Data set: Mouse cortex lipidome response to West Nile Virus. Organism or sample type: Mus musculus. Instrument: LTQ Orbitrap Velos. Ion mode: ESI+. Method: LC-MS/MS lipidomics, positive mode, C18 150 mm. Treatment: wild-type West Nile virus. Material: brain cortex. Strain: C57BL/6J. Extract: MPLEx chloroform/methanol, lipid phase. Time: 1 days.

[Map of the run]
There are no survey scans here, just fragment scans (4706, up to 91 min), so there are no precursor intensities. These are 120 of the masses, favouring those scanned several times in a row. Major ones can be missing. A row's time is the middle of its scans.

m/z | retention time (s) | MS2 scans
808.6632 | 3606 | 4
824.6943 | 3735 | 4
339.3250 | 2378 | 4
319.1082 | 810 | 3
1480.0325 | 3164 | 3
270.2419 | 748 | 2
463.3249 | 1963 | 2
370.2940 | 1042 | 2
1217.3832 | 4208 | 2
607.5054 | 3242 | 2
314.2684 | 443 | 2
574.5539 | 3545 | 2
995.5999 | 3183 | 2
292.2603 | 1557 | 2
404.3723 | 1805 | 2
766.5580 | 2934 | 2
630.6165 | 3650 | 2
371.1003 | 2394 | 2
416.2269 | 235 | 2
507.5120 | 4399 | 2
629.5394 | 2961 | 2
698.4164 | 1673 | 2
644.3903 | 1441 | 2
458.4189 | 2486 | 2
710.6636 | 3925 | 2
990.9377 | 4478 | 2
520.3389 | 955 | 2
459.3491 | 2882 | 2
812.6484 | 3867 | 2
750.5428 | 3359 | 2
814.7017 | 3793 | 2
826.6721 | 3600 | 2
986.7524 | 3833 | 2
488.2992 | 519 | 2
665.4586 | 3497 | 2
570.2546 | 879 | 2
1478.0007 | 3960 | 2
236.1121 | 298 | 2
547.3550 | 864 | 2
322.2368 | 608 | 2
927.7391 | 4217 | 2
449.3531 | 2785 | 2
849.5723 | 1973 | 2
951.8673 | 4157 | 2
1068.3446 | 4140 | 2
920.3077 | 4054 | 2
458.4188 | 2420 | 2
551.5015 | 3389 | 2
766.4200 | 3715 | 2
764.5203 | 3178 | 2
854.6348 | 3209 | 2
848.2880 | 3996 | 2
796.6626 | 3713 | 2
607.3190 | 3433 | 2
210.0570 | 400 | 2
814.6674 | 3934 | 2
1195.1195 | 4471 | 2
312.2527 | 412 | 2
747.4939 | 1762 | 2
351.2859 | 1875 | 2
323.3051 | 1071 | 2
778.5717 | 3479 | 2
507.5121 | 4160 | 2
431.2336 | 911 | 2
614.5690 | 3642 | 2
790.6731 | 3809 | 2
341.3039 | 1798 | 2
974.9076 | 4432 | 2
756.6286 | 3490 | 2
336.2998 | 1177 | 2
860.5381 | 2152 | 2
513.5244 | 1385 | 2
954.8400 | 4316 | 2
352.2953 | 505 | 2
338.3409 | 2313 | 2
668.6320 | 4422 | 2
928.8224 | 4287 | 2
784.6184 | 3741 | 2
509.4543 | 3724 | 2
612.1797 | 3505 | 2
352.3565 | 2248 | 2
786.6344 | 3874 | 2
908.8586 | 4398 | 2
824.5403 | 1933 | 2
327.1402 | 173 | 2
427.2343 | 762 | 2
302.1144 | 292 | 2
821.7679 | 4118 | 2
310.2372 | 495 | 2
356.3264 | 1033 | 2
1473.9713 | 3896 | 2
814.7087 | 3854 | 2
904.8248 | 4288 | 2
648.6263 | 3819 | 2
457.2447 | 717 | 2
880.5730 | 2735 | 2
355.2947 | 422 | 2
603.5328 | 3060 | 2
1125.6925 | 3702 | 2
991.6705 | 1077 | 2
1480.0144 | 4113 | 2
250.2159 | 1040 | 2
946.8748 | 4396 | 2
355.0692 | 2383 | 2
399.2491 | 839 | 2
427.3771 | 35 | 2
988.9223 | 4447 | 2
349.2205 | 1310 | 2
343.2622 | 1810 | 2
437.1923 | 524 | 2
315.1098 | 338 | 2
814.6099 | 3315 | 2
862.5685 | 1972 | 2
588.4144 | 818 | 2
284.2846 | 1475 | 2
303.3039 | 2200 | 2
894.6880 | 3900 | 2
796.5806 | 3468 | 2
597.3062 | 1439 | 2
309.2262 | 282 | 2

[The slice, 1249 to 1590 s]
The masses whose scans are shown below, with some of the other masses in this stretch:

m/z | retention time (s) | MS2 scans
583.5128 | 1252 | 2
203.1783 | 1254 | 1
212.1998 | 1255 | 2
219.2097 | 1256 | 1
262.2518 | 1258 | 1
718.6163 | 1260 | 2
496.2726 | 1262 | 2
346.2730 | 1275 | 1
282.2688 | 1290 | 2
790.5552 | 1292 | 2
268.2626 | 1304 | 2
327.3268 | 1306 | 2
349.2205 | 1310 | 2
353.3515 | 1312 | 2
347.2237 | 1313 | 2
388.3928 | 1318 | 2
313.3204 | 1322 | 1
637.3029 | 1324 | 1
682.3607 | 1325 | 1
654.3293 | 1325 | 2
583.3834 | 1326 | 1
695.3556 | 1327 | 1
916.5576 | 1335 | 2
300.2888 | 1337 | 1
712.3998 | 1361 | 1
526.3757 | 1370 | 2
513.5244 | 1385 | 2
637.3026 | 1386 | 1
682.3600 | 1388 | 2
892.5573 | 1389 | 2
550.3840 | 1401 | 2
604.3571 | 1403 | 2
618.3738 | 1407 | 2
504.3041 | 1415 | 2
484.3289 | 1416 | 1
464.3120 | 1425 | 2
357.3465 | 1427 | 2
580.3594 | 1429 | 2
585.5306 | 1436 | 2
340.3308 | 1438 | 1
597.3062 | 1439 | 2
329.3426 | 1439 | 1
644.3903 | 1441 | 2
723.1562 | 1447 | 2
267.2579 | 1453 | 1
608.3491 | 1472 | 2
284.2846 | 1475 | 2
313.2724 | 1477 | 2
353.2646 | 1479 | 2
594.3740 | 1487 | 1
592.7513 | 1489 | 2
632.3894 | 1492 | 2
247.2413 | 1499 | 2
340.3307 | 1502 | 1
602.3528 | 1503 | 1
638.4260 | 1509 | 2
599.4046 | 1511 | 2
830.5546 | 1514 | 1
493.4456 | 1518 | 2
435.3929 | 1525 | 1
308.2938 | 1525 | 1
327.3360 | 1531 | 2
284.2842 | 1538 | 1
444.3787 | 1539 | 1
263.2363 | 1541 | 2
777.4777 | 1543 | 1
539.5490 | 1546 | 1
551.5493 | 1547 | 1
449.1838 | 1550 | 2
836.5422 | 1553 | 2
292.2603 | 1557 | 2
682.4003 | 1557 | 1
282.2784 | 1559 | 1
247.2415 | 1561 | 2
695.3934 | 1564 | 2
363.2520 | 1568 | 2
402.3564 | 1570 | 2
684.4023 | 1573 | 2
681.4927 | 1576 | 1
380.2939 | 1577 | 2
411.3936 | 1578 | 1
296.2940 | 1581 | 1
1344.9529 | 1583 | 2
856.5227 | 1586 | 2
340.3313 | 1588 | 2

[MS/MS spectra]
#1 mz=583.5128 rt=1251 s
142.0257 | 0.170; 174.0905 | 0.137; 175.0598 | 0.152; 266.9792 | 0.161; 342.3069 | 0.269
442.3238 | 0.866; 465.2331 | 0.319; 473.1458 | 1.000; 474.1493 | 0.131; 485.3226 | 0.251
Unknown.

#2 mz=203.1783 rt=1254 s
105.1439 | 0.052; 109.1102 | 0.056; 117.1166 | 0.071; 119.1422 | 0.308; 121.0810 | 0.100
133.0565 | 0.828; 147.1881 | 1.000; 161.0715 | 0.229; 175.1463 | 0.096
Best ion formula, uncertain: C15H23+. This scan alone may not settle the call. Much of the strong signal is not assigned to this ion.

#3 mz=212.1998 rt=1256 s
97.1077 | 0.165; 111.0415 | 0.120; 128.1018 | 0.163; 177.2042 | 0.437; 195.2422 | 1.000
Best ion formula, uncertain: C13H26NO+. Much of the strong signal is not assigned to this ion.

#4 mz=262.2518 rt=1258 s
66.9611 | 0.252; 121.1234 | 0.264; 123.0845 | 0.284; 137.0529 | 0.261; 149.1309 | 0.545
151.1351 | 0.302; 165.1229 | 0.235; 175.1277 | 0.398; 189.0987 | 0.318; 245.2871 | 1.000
Not annotated.

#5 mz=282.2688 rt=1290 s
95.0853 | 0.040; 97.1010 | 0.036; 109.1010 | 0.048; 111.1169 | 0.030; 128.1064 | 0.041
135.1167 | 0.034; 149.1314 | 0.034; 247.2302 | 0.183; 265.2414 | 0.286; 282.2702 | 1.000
Unknown.

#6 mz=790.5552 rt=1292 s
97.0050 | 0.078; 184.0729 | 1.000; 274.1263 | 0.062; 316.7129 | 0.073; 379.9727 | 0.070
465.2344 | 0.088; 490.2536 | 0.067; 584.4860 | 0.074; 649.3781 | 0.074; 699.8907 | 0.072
Best ion formula, uncertain: C42H81NO10P+. Class: Glycerophospholipids.
Peak assignments:
  97.0050 = CH6O3P+
  184.0729 = C5H15NO4P+
  584.4860 = C34H66NO6+

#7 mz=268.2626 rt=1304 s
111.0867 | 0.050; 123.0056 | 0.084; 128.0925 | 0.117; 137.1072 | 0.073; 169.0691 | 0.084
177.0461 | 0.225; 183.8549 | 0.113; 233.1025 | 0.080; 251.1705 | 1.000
Composition C17H34NO+; not identified further. This scan alone may not settle the call. Much of the strong signal is not assigned to this ion.

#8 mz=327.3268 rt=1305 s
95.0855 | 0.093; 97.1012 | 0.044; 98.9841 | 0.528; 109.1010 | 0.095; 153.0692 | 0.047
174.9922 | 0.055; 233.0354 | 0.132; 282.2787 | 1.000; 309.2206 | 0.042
Low-mass fragments fit 109.1010 C8H13+, 95.0855 C7H11+.

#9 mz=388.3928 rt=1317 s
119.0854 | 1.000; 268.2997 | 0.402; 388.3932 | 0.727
Composition C27H50N+; not identified further. Class: Benzene and substituted derivatives.
Peak assignments:
  119.0854 = C9H11+
  268.2997 = C18H38N+ (loss of C9H12)
  388.3932 = C27H50N+ (precursor)

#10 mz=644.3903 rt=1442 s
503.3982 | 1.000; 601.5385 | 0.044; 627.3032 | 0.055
A weak lead: PE 28:4;O, C33H58NO9P, [M+H]+. This scan alone may not settle the call.
Peak assignments:
  503.3982 = C31H53NO4+•

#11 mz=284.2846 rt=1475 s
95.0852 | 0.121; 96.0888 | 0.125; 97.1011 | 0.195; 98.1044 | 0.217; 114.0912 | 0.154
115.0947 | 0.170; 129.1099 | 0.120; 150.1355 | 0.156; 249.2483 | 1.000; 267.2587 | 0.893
Neutral losses: NH3 to 267.2587, H2O + NH3 to 249.2483.

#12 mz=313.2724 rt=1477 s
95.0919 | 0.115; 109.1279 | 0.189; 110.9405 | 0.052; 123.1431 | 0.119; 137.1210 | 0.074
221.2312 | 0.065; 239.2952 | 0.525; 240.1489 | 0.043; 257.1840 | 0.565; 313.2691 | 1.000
Composition C19H37O3+; not identified further. This scan alone may not settle the call.

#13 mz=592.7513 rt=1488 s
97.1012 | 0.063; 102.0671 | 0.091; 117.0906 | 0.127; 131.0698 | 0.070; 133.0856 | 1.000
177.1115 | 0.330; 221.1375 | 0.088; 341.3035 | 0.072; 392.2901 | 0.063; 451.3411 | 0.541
Low-mass fragments fit 133.0856 C6H13O3+, 97.1012 C7H13+.

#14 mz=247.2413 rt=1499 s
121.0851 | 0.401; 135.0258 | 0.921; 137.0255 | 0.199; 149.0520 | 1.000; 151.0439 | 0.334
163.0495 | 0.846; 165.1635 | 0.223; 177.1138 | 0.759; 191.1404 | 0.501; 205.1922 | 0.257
Composition C18H31+; not identified further. This scan alone may not settle the call. Much of the strong signal is not assigned to this ion.

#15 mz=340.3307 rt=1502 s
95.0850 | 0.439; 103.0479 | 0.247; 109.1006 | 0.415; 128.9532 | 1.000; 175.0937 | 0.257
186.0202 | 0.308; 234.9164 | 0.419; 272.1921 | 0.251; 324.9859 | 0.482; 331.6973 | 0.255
Low-mass fragments fit 109.1006 C8H13+, 95.0850 C7H11+.

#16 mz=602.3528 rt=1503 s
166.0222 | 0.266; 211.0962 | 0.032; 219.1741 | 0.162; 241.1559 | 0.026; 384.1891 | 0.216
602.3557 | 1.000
Likely Cn1c(=O)n(Cc2cc(C(C)(C)C)c(O)c(C(C)(C)C)c2)c(=O)n(Cc2cc(C(C)(C)C)c(O)c(C(C)(C)C)c2)c1=O (C34H49N3O5, [M+Na]+).
Peak assignments:
  166.0222 = C4H5N3NaO3+
  211.0962 = C11H15O4+
  219.1741 = C15H23O+ (piece *Cc1cc(C(C)(C)C)c(O)c(C(C)(C)C)c1)
  241.1559 = C15H22NaO+
  384.1891 = C19H27N3NaO4+
  602.3557 = C34H49N3NaO5+ (precursor)
Candidates for C34H49N3O5 [M+Na]+, with the chance of each:
  Cn1c(=O)n(Cc2cc(C(C)(C)C)c(O)c(C(C)(C)C)c2)c(=O)n(Cc2cc(C(C)(C)C)c(O)c(C(C)(C)C)c2)c1=O: 0.77
  none of these: 0.23

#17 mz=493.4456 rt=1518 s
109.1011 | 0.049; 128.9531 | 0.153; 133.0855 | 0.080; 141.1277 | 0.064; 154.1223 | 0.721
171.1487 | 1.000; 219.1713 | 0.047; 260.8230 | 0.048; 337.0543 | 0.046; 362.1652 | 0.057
Low-mass fragments fit 154.1223 C9H16NO+, 141.1277 C9H17O+. Candidate ion formulas, none certain: C29H57N4O2+ 0.10.

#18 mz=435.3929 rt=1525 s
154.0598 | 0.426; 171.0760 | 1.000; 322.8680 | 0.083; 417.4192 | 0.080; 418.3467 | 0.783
Best ion formula, uncertain: C27H51N2O2+. This scan alone may not settle the call. Much of the strong signal is not assigned to this ion.

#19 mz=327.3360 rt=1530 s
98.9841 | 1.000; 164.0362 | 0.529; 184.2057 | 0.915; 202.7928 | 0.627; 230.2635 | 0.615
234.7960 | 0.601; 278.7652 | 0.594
Composition C20H43N2O+; not identified further. This scan alone may not settle the call.

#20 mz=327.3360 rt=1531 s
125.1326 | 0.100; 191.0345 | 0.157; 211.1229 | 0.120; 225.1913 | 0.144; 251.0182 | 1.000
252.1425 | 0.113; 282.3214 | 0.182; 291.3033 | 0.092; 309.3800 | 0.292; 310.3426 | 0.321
Composition C20H43N2O+; not identified further. This scan alone may not settle the call. Much of the strong signal is not assigned to this ion.

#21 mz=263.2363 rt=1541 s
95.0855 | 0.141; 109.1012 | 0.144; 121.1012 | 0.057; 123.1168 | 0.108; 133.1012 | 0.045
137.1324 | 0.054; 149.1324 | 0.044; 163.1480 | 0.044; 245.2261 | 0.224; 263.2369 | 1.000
Composition C18H31O+; not identified further. Class: Fatty Acyls.
Peak assignments:
  95.0855 = C7H11+ (loss of C11H20O)
  109.1012 = C8H13+ (loss of C10H18O)
  121.1012 = C9H13+ (loss of C9H18O)
  123.1168 = C9H15+ (loss of C9H16O)
  133.1012 = C10H13+ (loss of C8H18O)
  137.1324 = C10H17+ (loss of C8H14O)
  149.1324 = C11H17+ (loss of C7H14O)
  163.1480 = C12H19+ (loss of C6H12O)
  245.2261 = C18H29+ (loss of H2O)
  263.2369 = C18H31O+ (precursor)

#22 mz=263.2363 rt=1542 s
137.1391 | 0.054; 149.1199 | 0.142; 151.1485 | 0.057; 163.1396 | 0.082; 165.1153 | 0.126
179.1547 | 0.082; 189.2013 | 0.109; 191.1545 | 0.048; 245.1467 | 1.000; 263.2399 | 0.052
Composition C18H31O+; not identified further. This scan alone may not settle the call. Much of the strong signal is not assigned to this ion.

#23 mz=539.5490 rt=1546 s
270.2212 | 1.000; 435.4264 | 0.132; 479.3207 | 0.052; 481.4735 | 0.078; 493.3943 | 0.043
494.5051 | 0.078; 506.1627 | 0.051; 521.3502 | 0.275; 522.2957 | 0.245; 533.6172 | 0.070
Best ion formula, uncertain: C34H71N2O2+. This scan alone may not settle the call.

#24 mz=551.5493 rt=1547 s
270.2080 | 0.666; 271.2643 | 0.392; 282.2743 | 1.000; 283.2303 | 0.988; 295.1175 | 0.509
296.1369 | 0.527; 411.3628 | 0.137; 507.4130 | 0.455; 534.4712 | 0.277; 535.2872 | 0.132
Best ion formula, uncertain: C35H71N2O2+. This scan alone may not settle the call.

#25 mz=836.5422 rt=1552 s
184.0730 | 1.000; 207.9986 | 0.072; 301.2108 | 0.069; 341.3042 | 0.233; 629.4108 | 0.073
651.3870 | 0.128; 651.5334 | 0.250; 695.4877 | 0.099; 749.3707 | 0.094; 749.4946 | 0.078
Likely the lipid PS 40:6 (C46H78NO10P, [M+H]+).
Peak assignments:
  184.0730 = C5H15NO4P+
  341.3042 = C21H41O3+
  651.3870 = C35H58NO8P+•

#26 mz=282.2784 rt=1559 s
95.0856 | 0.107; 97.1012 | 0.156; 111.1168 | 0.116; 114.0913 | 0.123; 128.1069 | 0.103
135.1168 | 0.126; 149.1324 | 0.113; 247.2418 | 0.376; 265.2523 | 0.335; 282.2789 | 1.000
A weak lead: FA 18:1 amide, C18H35NO, [M+H]+.
Peak assignments:
  95.0856 = C7H11+ (loss of C11H25NO)
  97.1012 = C7H13+ (loss of C11H23NO)
  111.1168 = C8H15+ (loss of C10H21NO)
  114.0913 = C6H12NO+ (loss of C12H24)
  128.1069 = C7H14NO+ (loss of C11H22)
  135.1168 = C10H15+
  149.1324 = C11H17+
  247.2418 = C18H31+ (loss of H2O + NH3)
  265.2523 = C18H33O+ (loss of NH3)
  282.2789 = C18H36NO+ (precursor)

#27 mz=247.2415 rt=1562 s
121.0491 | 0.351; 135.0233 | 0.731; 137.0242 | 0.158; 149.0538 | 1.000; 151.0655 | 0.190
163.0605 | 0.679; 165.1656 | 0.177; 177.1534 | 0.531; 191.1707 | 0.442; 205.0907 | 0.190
Composition C18H31+; not identified further. This scan alone may not settle the call. Much of the strong signal is not assigned to this ion.

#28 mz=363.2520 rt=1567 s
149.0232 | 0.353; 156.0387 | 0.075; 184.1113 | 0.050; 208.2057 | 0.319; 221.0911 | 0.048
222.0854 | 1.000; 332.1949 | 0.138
Composition C22H35O4+; not identified further. This scan alone may not settle the call.

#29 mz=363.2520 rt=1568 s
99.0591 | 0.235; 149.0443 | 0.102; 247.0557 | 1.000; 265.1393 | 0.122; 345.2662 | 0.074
Composition C22H35O4+; not identified further. This scan alone may not settle the call. Much of the strong signal is not assigned to this ion.

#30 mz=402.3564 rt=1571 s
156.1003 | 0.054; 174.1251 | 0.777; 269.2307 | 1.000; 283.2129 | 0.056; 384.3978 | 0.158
Composition C23H48NO4+; not identified further. This scan alone may not settle the call.

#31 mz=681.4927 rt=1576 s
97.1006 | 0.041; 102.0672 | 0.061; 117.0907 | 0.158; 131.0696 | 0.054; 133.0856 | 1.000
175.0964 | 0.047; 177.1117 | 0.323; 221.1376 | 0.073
Candidate ion formulas, none certain: C39H69O9+ 0.60. Top candidate: [M+H]+ of C39H68O9. If C39H69O9+: assigned ions: 175.0964 C8H15O4+, 131.0696 C6H11O3+, 117.0907 C6H13O2+, 97.1006 C7H13+.

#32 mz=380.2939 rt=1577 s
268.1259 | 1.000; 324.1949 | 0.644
Composition C26H38NO+; not identified further. This scan alone may not settle the call.

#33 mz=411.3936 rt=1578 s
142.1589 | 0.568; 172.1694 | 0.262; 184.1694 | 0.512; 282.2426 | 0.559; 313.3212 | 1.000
C25H51N2O2+; most likely C25H50N2O2 as [M+H]+. No structure assigned. Class: Fatty Acyls.
Peak assignments:
  142.1589 = C9H20N+
  172.1694 = C10H22NO+
  184.1694 = C11H22NO+
  282.2426 = C17H32NO2+ (loss of C8H19N)
  313.3212 = C19H41N2O+ (loss of C6H10O)

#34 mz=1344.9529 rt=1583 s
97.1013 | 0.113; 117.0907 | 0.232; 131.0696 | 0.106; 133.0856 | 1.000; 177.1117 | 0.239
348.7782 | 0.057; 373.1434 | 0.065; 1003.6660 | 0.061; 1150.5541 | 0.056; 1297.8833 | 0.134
Low-mass fragments fit 133.0856 C6H13O3+, 117.0907 C6H13O2+, 97.1013 C7H13+.

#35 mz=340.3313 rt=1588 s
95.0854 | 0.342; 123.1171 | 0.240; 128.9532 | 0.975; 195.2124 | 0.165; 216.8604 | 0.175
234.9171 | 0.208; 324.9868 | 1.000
Low-mass fragments fit 123.1171 C9H15+, 95.0854 C7H11+.

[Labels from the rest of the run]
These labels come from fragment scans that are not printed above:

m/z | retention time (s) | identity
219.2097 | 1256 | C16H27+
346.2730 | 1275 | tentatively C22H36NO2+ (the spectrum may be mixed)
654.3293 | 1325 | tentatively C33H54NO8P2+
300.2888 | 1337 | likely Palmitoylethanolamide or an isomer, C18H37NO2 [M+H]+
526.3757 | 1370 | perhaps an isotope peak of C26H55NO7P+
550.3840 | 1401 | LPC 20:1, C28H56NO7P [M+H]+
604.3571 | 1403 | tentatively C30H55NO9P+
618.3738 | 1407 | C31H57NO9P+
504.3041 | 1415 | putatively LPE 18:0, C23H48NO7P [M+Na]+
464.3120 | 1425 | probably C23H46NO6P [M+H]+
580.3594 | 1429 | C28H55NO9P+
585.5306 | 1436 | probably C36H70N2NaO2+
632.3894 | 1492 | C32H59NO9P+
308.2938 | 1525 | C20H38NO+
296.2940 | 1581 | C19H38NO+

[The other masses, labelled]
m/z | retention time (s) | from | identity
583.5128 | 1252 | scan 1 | unknown
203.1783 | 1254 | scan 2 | tentatively C15H23+ (the spectrum may be mixed)
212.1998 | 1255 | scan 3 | tentatively C13H26NO+ (the spectrum may be mixed)
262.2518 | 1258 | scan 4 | unknown
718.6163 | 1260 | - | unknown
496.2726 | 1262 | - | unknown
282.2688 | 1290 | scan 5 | unknown
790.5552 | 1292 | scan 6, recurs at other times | tentatively C42H81NO10P+ (perhaps background, or a peak's tail)
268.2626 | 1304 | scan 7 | probably C17H34NO+ (the spectrum may be mixed)
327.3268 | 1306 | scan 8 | unknown
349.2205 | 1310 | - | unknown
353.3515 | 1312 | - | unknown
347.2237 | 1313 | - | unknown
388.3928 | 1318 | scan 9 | C27H50N+
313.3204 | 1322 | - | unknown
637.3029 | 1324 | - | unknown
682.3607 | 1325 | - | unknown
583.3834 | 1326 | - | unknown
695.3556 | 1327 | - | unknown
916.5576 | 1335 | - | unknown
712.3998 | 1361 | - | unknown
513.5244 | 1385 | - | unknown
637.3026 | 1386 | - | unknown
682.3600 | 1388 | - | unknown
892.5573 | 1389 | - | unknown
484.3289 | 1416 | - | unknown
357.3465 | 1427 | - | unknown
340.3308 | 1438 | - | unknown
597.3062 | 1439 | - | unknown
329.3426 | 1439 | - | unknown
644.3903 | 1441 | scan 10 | tentatively PE 28:4;O, C33H58NO9P [M+H]+
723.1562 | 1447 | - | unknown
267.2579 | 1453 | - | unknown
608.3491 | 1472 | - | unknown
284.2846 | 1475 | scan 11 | unknown
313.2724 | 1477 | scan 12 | probably C19H37O3+
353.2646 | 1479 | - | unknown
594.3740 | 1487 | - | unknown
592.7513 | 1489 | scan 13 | unknown
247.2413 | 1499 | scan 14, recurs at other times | probably C18H31+ (the spectrum may be mixed) (perhaps background, or a peak's tail)
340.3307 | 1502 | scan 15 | unknown
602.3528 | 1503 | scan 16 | likely Cn1c(=O)n(Cc2cc(C(C)(C)C)c(O)c(C(C)(C)C)c2)c(=O)n(Cc2cc(C(C)(C)C)c(O)c(C(C)(C)C)c2)c1=O, C34H49N3O5 [M+Na]+, usually a lab contaminant
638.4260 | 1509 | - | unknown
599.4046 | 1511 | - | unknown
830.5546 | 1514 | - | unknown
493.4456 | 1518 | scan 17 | unknown
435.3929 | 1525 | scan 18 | tentatively C27H51N2O2+ (the spectrum may be mixed)
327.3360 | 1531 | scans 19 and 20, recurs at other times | probably C20H43N2O+ (perhaps background, or a peak's tail)
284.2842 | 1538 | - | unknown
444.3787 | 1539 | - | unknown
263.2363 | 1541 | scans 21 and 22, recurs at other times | C18H31O+ (perhaps background, or a peak's tail)
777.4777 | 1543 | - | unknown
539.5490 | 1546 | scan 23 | tentatively C34H71N2O2+
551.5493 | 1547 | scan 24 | tentatively C35H71N2O2+
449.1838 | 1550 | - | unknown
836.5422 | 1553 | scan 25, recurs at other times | likely PS 40:6, C46H78NO10P [M+H]+ (perhaps background, or a peak's tail)
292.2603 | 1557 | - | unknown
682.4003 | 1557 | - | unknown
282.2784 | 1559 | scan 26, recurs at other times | tentatively FA 18:1 amide, C18H35NO [M+H]+, usually a lab contaminant (perhaps background, or a peak's tail)
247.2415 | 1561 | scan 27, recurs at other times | probably C18H31+ (the spectrum may be mixed) (perhaps background, or a peak's tail)
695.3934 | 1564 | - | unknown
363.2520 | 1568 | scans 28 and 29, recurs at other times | probably C22H35O4+ (perhaps background, or a peak's tail)
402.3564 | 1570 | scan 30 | probably C23H48NO4+
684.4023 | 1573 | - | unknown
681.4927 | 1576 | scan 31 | unknown
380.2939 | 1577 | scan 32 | probably C26H38NO+
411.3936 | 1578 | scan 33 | probably C25H50N2O2 [M+H]+
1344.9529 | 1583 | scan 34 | unknown
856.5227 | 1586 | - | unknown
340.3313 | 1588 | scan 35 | unknown